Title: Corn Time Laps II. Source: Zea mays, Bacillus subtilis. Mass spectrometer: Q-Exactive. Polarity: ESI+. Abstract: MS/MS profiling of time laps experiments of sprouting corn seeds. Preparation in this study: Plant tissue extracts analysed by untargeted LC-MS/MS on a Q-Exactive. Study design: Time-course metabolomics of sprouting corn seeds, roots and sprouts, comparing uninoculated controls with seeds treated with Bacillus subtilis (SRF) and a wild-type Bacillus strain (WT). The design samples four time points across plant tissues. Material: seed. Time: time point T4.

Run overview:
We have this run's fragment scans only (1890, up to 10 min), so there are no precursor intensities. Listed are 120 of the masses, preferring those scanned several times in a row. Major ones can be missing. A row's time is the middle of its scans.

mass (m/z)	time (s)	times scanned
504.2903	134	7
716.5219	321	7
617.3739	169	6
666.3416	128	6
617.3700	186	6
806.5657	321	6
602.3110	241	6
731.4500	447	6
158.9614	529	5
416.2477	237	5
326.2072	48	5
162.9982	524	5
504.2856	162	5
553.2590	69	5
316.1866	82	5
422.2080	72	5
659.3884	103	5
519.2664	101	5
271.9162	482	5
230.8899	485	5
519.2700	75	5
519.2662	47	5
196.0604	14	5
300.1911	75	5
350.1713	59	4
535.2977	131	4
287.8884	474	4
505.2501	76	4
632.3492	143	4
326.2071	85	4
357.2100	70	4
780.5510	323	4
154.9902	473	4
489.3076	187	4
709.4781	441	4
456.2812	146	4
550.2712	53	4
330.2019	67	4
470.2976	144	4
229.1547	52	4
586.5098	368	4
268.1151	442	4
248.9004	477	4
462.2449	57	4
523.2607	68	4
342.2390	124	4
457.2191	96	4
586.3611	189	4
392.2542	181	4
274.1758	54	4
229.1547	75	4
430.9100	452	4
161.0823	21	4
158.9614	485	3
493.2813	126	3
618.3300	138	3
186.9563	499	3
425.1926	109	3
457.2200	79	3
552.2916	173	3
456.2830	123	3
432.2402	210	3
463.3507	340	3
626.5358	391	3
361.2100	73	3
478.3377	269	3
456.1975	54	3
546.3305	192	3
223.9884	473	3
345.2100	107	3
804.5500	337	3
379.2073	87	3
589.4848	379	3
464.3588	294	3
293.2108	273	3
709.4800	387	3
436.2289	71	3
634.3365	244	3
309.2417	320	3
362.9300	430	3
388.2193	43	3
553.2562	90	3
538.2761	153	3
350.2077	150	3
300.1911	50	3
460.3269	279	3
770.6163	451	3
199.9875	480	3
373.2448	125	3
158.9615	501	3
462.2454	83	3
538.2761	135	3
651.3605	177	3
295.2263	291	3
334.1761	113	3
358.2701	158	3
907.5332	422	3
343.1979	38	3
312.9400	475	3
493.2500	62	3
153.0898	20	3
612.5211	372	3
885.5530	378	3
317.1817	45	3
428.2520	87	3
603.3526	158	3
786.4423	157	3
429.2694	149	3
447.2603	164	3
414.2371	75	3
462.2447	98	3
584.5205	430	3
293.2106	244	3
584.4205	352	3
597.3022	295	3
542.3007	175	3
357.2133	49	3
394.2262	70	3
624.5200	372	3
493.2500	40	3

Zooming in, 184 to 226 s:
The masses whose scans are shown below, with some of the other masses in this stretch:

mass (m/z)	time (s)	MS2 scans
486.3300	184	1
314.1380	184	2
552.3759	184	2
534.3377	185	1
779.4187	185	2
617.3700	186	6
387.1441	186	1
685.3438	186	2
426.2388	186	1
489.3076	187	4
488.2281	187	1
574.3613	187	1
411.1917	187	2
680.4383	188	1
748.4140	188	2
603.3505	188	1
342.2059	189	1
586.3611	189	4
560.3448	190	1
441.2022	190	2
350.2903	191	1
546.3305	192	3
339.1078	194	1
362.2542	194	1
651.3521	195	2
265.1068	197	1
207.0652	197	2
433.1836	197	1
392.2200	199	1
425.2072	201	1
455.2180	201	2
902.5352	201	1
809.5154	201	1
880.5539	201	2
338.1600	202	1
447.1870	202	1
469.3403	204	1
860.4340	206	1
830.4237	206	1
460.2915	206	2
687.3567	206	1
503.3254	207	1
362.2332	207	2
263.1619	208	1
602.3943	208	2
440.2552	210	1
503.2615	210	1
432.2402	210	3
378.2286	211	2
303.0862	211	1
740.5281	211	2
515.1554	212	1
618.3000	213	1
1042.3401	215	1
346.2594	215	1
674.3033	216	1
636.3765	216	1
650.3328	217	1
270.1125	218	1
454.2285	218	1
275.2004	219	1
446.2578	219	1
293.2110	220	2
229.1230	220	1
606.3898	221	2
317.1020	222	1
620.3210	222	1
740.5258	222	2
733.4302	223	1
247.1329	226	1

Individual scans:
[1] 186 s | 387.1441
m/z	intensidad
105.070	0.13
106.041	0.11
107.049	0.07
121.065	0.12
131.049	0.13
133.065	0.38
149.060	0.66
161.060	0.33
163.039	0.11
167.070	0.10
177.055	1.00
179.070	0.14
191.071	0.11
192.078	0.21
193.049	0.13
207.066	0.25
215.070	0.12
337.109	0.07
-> Ion formula C21H23O7+; adduct and structure open. Estimated probability 1.00.
Annotated peaks:
  337.109 C20H17O5+
  215.070 C13H11O3+
  207.066 C11H11O4+
  193.049 C10H9O4+
  192.078 C11H12O3+•
  191.071 C11H11O3+
  179.070 C10H11O3+
  177.055 C10H9O3+
  167.070 C9H11O3+
  163.039 C9H7O3+
  161.060 C10H9O2+
  149.060 C9H9O2+
  133.065 C9H9O+
  131.049 C9H7O+
  121.065 C8H9O+
  107.049 C7H7O+
  106.041 C7H6O+•
  105.070 C8H9+

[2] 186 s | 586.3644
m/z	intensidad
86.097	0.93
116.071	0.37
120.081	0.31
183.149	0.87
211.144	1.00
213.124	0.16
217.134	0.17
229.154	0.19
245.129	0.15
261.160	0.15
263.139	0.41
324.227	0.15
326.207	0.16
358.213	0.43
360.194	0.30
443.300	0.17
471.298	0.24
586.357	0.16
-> C31H48N5O6+; most likely C31H47N5O6 as [M+H]+. No structure assigned. Estimated probability 0.98.
Annotated peaks:
  586.357 C31H48N5O6+ (precursor)
  471.298 C26H39N4O4+
  443.300 C25H39N4O3+
  358.213 C20H28N3O3+
  326.207 C16H28N3O4+
  324.227 C17H30N3O3+
  263.139 C14H19N2O3+
  261.160 C15H21N2O2+
  245.129 C14H17N2O2+
  229.154 C11H21N2O3+
  217.134 C13H17N2O+
  213.124 C10H17N2O3+
  211.144 C11H19N2O2+
  183.149 C10H19N2O+
  120.081 C8H10N+
  116.071 C5H10NO2+
  86.097 C5H12N+

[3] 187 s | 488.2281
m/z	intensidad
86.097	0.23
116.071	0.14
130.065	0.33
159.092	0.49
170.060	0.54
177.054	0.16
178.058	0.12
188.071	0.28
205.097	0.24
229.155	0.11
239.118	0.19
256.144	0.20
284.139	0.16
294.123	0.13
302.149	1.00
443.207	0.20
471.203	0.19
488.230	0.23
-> Likely NC(Cc1c[nH]c2ccccc12)C(=O)N1CCCC1C(=O)NC(Cc1c[nH]c2ccccc12)C(=O)O or a close isomer (C27H29N5O4, [M+H]+). Estimated probability 0.71.
Annotated peaks:
  488.230 C27H30N5O4+ (precursor)
  471.203 C27H27N4O4+
  443.207 C26H27N4O3+
  302.149 C16H20N3O3+
  294.123 C17H16N3O2+
  284.139 C16H18N3O2+
  256.144 C15H18N3O+
  239.118 C15H15N2O+
  229.155 C11H21N2O3+
  205.097 C11H13N2O2+
  188.071 C11H10NO2+
  177.054 C10H9O3+
  170.060 C11H8NO+
  159.092 C10H11N2+
  130.065 C9H8N+
  116.071 C5H10NO2+
  86.097 C5H12N+

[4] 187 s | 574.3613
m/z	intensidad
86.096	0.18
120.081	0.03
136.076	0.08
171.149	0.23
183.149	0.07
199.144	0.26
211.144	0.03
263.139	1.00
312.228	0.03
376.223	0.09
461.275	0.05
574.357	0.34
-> C30H48N5O6+; most likely C30H47N5O6 as [M+H]+. No structure assigned. Estimated probability 0.99. Class: Polypeptides.
Annotated peaks:
  574.357 C30H48N5O6+ (precursor)
  461.275 C24H37N4O5+
  376.223 C20H30N3O4+
  263.139 C14H19N2O3+
  199.144 C10H19N2O2+
  183.149 C10H19N2O+
  171.149 C9H19N2O+
  136.076 C8H10NO+
  86.096 C5H12N+

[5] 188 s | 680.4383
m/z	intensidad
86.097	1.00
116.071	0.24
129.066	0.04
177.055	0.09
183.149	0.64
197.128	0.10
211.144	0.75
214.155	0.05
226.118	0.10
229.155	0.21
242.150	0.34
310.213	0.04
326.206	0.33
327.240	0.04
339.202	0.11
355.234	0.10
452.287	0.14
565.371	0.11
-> Small ions: 116.071 C5H10NO2+, 86.097 C5H12N+. Possible markers: 86.097 (leucine or isoleucine immonium).

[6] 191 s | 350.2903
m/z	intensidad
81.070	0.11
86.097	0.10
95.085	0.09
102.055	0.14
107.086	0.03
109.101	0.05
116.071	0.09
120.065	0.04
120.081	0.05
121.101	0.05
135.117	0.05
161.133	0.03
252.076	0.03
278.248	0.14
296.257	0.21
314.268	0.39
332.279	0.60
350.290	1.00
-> C18H40NO5+; most likely C18H39NO5 as [M+H]+. No structure assigned. Estimated probability 0.95.
Annotated peaks:
  350.290 C18H40NO5+ (precursor)
  332.279 C18H38NO4+
  314.268 C18H36NO3+
  296.257 C18H34NO2+
  278.248 C18H32NO+
  161.133 C12H17+
  135.117 C10H15+
  121.101 C9H13+
  120.081 C8H10N+
  120.065 C4H10NO3+
  116.071 C5H10NO2+
  109.101 C8H13+
  107.086 C8H11+
  102.055 C4H8NO2+
  95.085 C7H11+
  86.097 C5H12N+
  81.070 C6H9+

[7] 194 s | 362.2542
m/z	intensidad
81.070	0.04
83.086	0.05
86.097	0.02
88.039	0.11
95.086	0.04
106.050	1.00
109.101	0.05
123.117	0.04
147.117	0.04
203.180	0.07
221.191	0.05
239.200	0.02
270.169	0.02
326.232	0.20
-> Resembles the [M+H]+ spectrum of Ser-C15:0 (CCCCCCCCCCCCCCC(=O)NC(CO)C(=O)O, m/z 330.2639); the precursor differs by +O2. That gives C18H35NO6 ([M+H]+). The link is tentative.
Annotated peaks:
  239.200 C15H27O2+
  123.117 C9H15+
  109.101 C8H13+
  106.050 C3H8NO3+
  95.086 C7H11+
  88.039 C3H6NO2+
  83.086 C6H11+
  81.070 C6H9+

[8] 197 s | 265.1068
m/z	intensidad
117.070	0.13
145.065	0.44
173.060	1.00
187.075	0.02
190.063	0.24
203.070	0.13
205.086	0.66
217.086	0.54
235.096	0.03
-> Ion formula C14H17O5+; adduct and structure open. Estimated probability 1.00.
Annotated peaks:
  217.086 C13H13O3+
  205.086 C12H13O3+
  203.070 C12H11O3+
  190.063 C11H10O3+•
  173.060 C11H9O2+
  145.065 C10H9O+
  117.070 C9H9+

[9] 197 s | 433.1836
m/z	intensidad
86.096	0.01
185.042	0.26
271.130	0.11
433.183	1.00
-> Ion formula C21H30NaO8+; adduct and structure open. Estimated probability 0.98.
Annotated peaks:
  433.183 C21H30NaO8+ (precursor)
  271.130 C15H20NaO3+
  185.042 C6H10NaO5+
Structure candidates for C21H30O8 [M+Na]+, most likely first:
  0.11 C=C(C(=O)OC1OC(CO)C(O)C(O)C1O)C1CCC2(C)CCC(=O)C(C)=C2C1
  0.11 CC(C(=O)OC1OC(CO)C(O)C(O)C1O)=C1CC2(C)C(=CC1=O)CCCC2C
  0.05 C=C(C(=O)OC1OC(CO)C(O)C(O)C1O)C1CCC(=C)C2CC(O)C(=C)C2C1
  0.73 none of these

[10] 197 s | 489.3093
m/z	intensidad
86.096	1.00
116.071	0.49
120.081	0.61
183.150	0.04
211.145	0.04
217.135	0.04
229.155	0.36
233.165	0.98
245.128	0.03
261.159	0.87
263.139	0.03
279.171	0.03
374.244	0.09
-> C26H41N4O5+; most likely C26H40N4O5 as [M+H]+. No structure assigned. Estimated probability 0.98. Class: Polypeptides.
Annotated peaks:
  374.244 C21H32N3O3+
  261.159 C15H21N2O2+
  233.165 C14H21N2O+
  229.155 C11H21N2O3+
  217.135 C13H17N2O+
  211.145 C11H19N2O2+
  120.081 C8H10N+
  116.071 C5H10NO2+
  86.096 C5H12N+
Structure candidates for C26H40N4O5 [M+H]+, most likely first:
  0.09 CCC(C)C(N)C(=O)NC(Cc1ccccc1)C(=O)NC(C(=O)N1CCCC1C(=O)O)C(C)CC (in silico)
  0.03 CCC(C)C(N)C(=O)NC(Cc1ccccc1)C(=O)NC(CC(C)C)C(=O)N1CCCC1C(=O)O (in silico)
  0.03 CCC(C)C(NC(=O)C(Cc1ccccc1)NC(=O)C(N)CC(C)C)C(=O)N1CCCC1C(=O)O (in silico)
  0.85 none of these

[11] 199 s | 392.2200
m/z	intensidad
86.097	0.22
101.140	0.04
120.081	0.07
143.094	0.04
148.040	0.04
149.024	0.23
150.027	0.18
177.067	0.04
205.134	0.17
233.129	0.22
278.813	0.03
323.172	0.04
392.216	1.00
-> Small ions: 120.081 C8H10N+, 86.097 C5H12N+. Possible markers: 120.081 (phenylalanine immonium), 86.097 (leucine or isoleucine immonium).

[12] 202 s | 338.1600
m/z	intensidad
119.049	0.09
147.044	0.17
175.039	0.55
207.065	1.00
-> Ion formula C17H24NO6+; adduct and structure open. Estimated probability 1.00. Class: Carboxylic acids and derivatives.
Annotated peaks:
  207.065 C11H11O4+
  175.039 C10H7O3+
  147.044 C9H7O2+
  119.049 C8H7O+

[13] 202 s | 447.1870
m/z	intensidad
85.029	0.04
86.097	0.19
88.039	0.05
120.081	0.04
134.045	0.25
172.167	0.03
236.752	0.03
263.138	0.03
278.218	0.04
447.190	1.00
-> C24H28N2NaO5+; most likely C24H28N2O5 as [M+Na]+. No structure assigned. Estimated probability 0.87. Class: Cinnamic acids and derivatives. This ion alone may not settle the call.
Annotated peaks:
  447.190 C24H28N2NaO5+ (precursor)
  134.045 C4H8NO4+
  120.081 C8H10N+
  88.039 C3H6NO2+
  86.097 C5H12N+
  85.029 C4H5O2+

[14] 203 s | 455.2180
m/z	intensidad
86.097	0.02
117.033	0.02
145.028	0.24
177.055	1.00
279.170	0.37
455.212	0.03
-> C25H31N2O6+; most likely C25H30N2O6 as [M+H]+. No structure assigned. Estimated probability 1.00. Class: Cinnamic acids and derivatives.
Annotated peaks:
  279.170 C15H23N2O3+
  177.055 C10H9O3+
  145.028 C9H5O2+
Structure candidates for C25H30N2O6 [M+H]+, most likely first:
  0.21 COc1cc(C=CC(=O)NCCCCCNC(=O)C=Cc2ccc(O)c(OC)c2)ccc1O (in silico)
  0.79 none of these

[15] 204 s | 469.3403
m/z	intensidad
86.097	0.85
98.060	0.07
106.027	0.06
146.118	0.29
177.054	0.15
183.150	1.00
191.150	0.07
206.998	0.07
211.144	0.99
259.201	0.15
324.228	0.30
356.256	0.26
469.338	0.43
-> C24H45N4O5+; most likely C24H44N4O5 as [M+H]+. No structure assigned. Estimated probability 0.98.
Annotated peaks:
  469.338 C24H45N4O5+ (precursor)
  324.228 C17H30N3O3+
  259.201 C13H27N2O3+
  211.144 C11H19N2O2+
  191.150 C7H19N4O2+
  183.150 C10H19N2O+
  177.054 C10H9O3+
  146.118 C7H16NO2+
  98.060 C5H8NO+
  86.097 C5H12N+
Structure candidates for C24H44N4O5 [M+H]+, most likely first:
  0.10 CCC(C)C(NC(=O)C(CC(C)C)NC(=O)C1CCCN1)C(=O)NC(CC(C)C)C(=O)OC
  0.09 COC(=O)C(CC(C)C)NC(=O)C(CC(C)C)NC(=O)C1CCCN1C(=O)C(N)CC(C)C (in silico)
  0.81 none of these

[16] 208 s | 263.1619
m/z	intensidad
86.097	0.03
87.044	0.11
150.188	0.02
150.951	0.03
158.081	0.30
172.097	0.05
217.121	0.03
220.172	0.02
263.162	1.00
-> Tentative composition C11H23N2O5+. Estimated probability 0.80.
Annotated peaks:
  263.162 C11H23N2O5+ (precursor)
  172.097 C8H14NO3+
  158.081 C7H12NO3+
  87.044 C4H7O2+
  86.097 C5H12N+
Structure candidates, most likely first:
  0.06 NCCOCCOCCNC(=O)CCCC(=O)O as [M+H]+
  0.06 2-(butanoylamino)-5-ethoxy-5-oxopentanoic acid, CCCC(=O)NC(CCC(=O)OCC)C(=O)O as [M+NH4]+
  0.88 none of these

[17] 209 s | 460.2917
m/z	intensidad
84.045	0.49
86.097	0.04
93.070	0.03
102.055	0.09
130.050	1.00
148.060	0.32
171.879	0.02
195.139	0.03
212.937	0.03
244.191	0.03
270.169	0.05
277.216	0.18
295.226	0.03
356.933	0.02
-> C23H42NO8+; most likely C23H41NO8 as [M+H]+. No structure assigned. Estimated probability 0.92. Class: Carboxylic acids and derivatives.
Annotated peaks:
  277.216 C18H29O2+
  270.169 C14H24NO4+
  148.060 C5H10NO4+
  130.050 C5H8NO3+
  102.055 C4H8NO2+
  86.097 C5H12N+
  84.045 C4H6NO+

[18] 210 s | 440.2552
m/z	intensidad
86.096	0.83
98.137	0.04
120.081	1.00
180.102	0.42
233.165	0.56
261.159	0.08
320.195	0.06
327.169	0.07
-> [M+H]+ of C25H33N3O4; a weak lead is COC(=O)C(Cc1ccccc1)NC(=O)C(CC(C)C)NC(=O)C(N)Cc1ccccc1 or something close to it. Estimated probability 0.52.
Annotated peaks:
  327.169 C19H23N2O3+
  320.195 C17H26N3O3+
  261.159 C15H21N2O2+
  233.165 C14H21N2O+
  180.102 C10H14NO2+
  120.081 C8H10N+
  86.096 C5H12N+
Structure candidates for C25H33N3O4 [M+H]+, most likely first:
  0.24 COC(=O)C(Cc1ccccc1)NC(=O)C(CC(C)C)NC(=O)C(N)Cc1ccccc1
  0.06 COC(=O)C(Cc1ccccc1)NC(=O)C(Cc1ccccc1)NC(=O)C(N)CC(C)C (in silico)
  0.70 none of these

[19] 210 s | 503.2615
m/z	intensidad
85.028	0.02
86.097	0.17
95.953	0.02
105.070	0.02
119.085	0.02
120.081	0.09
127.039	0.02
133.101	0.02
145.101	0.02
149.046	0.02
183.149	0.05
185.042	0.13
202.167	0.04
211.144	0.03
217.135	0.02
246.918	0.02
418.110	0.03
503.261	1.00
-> Small ions: 145.101 C11H13+, 133.101 C10H13+, 120.081 C8H10N+, 119.085 C9H11+, 105.070 C8H9+, 86.097 C5H12N+, 85.028 C4H5O2+. Possible markers: 120.081 (phenylalanine immonium), 86.097 (leucine or isoleucine immonium).

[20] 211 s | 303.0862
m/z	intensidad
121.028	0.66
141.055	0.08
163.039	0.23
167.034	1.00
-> C16H15O6+; most likely C16H14O6 as [M+H]+. No structure assigned. Estimated probability 1.00. Class: Linear 1,3-diarylpropanoids.
Annotated peaks:
  167.034 C8H7O4+
  163.039 C9H7O3+
  141.055 C7H9O3+
  121.028 C7H5O2+

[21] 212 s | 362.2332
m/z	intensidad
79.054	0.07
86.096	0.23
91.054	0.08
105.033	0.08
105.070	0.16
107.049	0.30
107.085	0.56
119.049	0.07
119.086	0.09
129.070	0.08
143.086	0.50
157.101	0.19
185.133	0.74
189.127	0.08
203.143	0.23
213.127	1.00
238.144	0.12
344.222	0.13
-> Ion formula C21H32NO4+; adduct and structure open. Estimated probability 0.96.
Annotated peaks:
  344.222 C21H30NO3+
  238.144 C13H20NO3+
  213.127 C15H17O+
  203.143 C14H19O+
  189.127 C13H17O+
  185.133 C14H17+
  157.101 C12H13+
  143.086 C11H11+
  129.070 C10H9+
  119.086 C9H11+
  119.049 C8H7O+
  107.085 C8H11+
  107.049 C7H7O+
  105.070 C8H9+
  105.033 C7H5O+
  91.054 C7H7+
  86.096 C5H12N+
  79.054 C6H7+

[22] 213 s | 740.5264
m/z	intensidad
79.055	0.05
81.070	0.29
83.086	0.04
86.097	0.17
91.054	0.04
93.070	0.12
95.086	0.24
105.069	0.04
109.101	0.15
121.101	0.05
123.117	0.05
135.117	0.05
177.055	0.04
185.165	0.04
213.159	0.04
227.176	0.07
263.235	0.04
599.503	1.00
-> C41H75NO8P+; most likely C41H74NO8P as [M+H]+. No structure assigned. Estimated probability 0.96. Class: Glycerophospholipids.
Annotated peaks:
  599.503 C39H67O4+
  135.117 C10H15+
  123.117 C9H15+
  121.101 C9H13+
  109.101 C8H13+
  105.069 C8H9+
  95.086 C7H11+
  93.070 C7H9+
  86.097 C5H12N+
  81.070 C6H9+
  79.055 C6H7+

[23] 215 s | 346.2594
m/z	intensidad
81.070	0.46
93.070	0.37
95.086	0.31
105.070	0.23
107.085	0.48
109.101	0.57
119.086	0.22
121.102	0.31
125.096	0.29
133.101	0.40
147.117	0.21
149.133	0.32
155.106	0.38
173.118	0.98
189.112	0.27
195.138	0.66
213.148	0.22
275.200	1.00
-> C18H36NO5+; most likely C18H32O5 as [M+NH4]+. No structure assigned. Estimated probability 0.98. Class: Fatty Acyls.
Annotated peaks:
  275.200 C18H27O2+
  213.148 C12H21O3+
  189.112 C9H17O4+
  173.118 C9H17O3+
  155.106 C9H15O2+
  149.133 C11H17+
  147.117 C11H15+
  133.101 C10H13+
  125.096 C8H13O+
  121.102 C9H13+
  119.086 C9H11+
  109.101 C8H13+
  107.085 C8H11+
  105.070 C8H9+
  95.086 C7H11+
  93.070 C7H9+
  81.070 C6H9+

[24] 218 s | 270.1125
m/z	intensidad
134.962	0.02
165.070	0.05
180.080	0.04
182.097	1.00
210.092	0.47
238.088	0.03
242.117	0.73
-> C16H16NO3+; most likely C16H15NO3 as [M+H]+. No structure assigned. Estimated probability 0.98.
Annotated peaks:
  242.117 C15H16NO2+
  210.092 C14H12NO+
  182.097 C13H12N+
  165.070 C13H9+

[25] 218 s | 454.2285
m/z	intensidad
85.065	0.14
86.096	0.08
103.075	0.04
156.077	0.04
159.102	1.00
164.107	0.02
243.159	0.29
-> C19H36NO11+; most likely C19H32O11 as [M+NH4]+. No structure assigned. Estimated probability 0.99.
Annotated peaks:
  243.159 C13H23O4+
  159.102 C8H15O3+
  85.065 C5H9O+

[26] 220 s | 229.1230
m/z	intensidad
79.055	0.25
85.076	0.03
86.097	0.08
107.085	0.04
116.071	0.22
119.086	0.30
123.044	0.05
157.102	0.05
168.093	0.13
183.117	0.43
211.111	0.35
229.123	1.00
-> Precursor loses CH2O2 to 183.117. Small ions: 157.102 C12H13+, 119.086 C9H11+, 107.085 C8H11+, 86.097 C5H12N+, 85.076 C4H9N2+, 79.055 C6H7+. Possible markers: 86.097 (leucine or isoleucine immonium).

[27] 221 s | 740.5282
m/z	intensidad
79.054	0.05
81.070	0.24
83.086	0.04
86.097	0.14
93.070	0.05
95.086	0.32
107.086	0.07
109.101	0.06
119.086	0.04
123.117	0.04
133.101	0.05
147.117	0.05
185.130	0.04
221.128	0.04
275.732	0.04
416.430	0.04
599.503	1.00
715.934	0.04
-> Tentative composition C41H75NO8P+. Estimated probability 0.57. Class: Glycerophospholipids.
Annotated peaks:
  599.503 C39H67O4+
  147.117 C11H15+
  133.101 C10H13+
  123.117 C9H15+
  119.086 C9H11+
  109.101 C8H13+
  107.086 C8H11+
  95.086 C7H11+
  93.070 C7H9+
  86.097 C5H12N+
  81.070 C6H9+
  79.054 C6H7+

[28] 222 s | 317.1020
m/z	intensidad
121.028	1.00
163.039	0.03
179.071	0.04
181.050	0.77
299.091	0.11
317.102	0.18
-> C17H17O6+; most likely C17H16O6 as [M+H]+. No structure assigned. Estimated probability 0.99.
Annotated peaks:
  317.102 C17H17O6+ (precursor)
  299.091 C17H15O5+
  181.050 C9H9O4+
  179.071 C10H11O3+
  121.028 C7H5O2+
Structure candidates for C17H16O6 [M+H]+, most likely first:
  0.24 COc1cc(O)c(C(=O)CC(=O)c2ccc(O)cc2)c(OC)c1
  0.76 none of these

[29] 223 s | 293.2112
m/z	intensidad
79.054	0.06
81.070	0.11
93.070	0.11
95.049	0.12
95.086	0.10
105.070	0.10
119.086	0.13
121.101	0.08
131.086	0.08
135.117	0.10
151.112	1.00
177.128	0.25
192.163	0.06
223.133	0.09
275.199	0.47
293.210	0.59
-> Elutes with scan 23, and together they fit one molecule, C18H32O5, as [M+NH4]+ there and [M+H-2H2O]+ here. The ion is then C18H29O3+.
Annotated peaks:
  293.210 C18H29O3+ (precursor)
  275.199 C18H27O2+
  223.133 C13H19O3+
  177.128 C12H17O+
  151.112 C10H15O+
  135.117 C10H15+
  131.086 C10H11+
  121.101 C9H13+
  119.086 C9H11+
  105.070 C8H9+
  95.086 C7H11+
  95.049 C6H7O+
  93.070 C7H9+
  81.070 C6H9+
  79.054 C6H7+

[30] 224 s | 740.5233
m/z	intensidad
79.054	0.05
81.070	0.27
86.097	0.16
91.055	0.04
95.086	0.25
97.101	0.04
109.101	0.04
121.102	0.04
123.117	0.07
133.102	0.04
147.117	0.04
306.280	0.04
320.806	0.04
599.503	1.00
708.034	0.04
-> PE 36:4, C41H74NO8P, [M+H]+; phosphatidylethanolamine by its class-specific fragments. Sum composition; the individual chains are not resolved.
Annotated peaks:
  599.503 C39H67O4+
  133.102 C10H13+
  123.117 C9H15+
  109.101 C8H13+
  97.101 C7H13+
  95.086 C7H11+
  81.070 C6H9+
  79.054 C6H7+

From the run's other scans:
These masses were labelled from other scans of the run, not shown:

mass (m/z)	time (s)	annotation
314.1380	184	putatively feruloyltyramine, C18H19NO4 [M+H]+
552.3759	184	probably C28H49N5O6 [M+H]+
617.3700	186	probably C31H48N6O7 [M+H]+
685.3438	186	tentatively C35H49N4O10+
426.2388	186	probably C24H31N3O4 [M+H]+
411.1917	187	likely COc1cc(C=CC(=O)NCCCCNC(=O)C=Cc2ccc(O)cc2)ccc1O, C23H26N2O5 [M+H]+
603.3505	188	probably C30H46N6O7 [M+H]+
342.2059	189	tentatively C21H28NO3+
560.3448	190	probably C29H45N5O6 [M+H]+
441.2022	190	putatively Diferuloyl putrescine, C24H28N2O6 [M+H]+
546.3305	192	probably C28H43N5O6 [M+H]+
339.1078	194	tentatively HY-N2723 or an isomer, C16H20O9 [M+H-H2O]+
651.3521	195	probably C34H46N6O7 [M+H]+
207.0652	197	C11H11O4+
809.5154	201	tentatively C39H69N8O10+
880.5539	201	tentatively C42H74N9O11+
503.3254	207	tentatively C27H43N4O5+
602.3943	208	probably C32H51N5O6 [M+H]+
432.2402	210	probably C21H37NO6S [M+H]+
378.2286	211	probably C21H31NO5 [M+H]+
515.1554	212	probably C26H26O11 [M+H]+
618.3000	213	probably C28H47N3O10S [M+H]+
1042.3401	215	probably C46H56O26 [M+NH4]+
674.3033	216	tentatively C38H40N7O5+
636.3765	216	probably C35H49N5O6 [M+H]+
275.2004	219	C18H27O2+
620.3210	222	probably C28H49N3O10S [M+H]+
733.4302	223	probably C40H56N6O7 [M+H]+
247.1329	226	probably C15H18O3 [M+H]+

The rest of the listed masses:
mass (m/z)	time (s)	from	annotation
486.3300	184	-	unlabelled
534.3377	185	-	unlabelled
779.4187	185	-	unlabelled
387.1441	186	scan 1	C21H23O7+
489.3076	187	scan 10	probably C26H40N4O5 [M+H]+
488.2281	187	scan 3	likely NC(Cc1c[nH]c2ccccc12)C(=O)N1CCCC1C(=O)NC(Cc1c[nH]c2ccccc12)C(=O)O or an isomer, C27H29N5O4 [M+H]+
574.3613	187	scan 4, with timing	probably C30H47N5O6 [M+H]+, though it may just be [M+Na]+ of the molecule that gives 552.3759 (C28H49N5O6)
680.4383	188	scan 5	unlabelled
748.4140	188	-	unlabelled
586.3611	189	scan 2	probably C31H47N5O6 [M+H]+
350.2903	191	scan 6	probably C18H39NO5 [M+H]+
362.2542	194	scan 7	probably C18H35NO6 [M+H]+
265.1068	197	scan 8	C14H17O5+
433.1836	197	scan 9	C21H30NaO8+
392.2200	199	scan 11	unlabelled
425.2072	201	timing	probably [M+H]+ of the molecule that gives 447.1870 (C24H28N2O5)
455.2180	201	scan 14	probably C25H30N2O6 [M+H]+
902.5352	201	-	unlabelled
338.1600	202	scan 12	C17H24NO6+
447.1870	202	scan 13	probably C24H28N2O5 [M+Na]+
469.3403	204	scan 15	probably C24H44N4O5 [M+H]+
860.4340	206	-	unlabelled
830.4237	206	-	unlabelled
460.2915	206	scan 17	probably C23H41NO8 [M+H]+
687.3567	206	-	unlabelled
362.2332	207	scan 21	C21H32NO4+
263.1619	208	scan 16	tentatively C11H23N2O5+
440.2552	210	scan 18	tentatively COC(=O)C(Cc1ccccc1)NC(=O)C(CC(C)C)NC(=O)C(N)Cc1ccccc1 or an isomer, C25H33N3O4 [M+H]+
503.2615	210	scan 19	unlabelled
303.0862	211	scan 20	probably C16H14O6 [M+H]+
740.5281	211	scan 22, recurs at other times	probably C41H74NO8P [M+H]+ (perhaps background, or a peak's tail)
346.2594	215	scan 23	probably C18H32O5 [M+NH4]+
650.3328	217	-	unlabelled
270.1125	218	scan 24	probably C16H15NO3 [M+H]+
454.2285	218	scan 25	probably C19H32O11 [M+NH4]+
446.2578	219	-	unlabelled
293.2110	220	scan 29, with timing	probably [M+H-2H2O]+ of the molecule that gives 346.2594 (C18H32O5)
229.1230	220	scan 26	unlabelled
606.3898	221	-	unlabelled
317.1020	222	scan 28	probably C17H16O6 [M+H]+
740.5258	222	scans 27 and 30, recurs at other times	PE 36:4, C41H74NO8P [M+H]+ (perhaps background, or a peak's tail)

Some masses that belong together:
- At 202 s, 2 masses probably come from one molecule, C24H28N2O5: 447.1870 [M+Na]+ and 425.2072 [M+H]+.
- At 215 s, 2 masses probably come from one molecule, C18H32O5: 346.2594 [M+NH4]+ and 293.2110 [M+H-2H2O]+.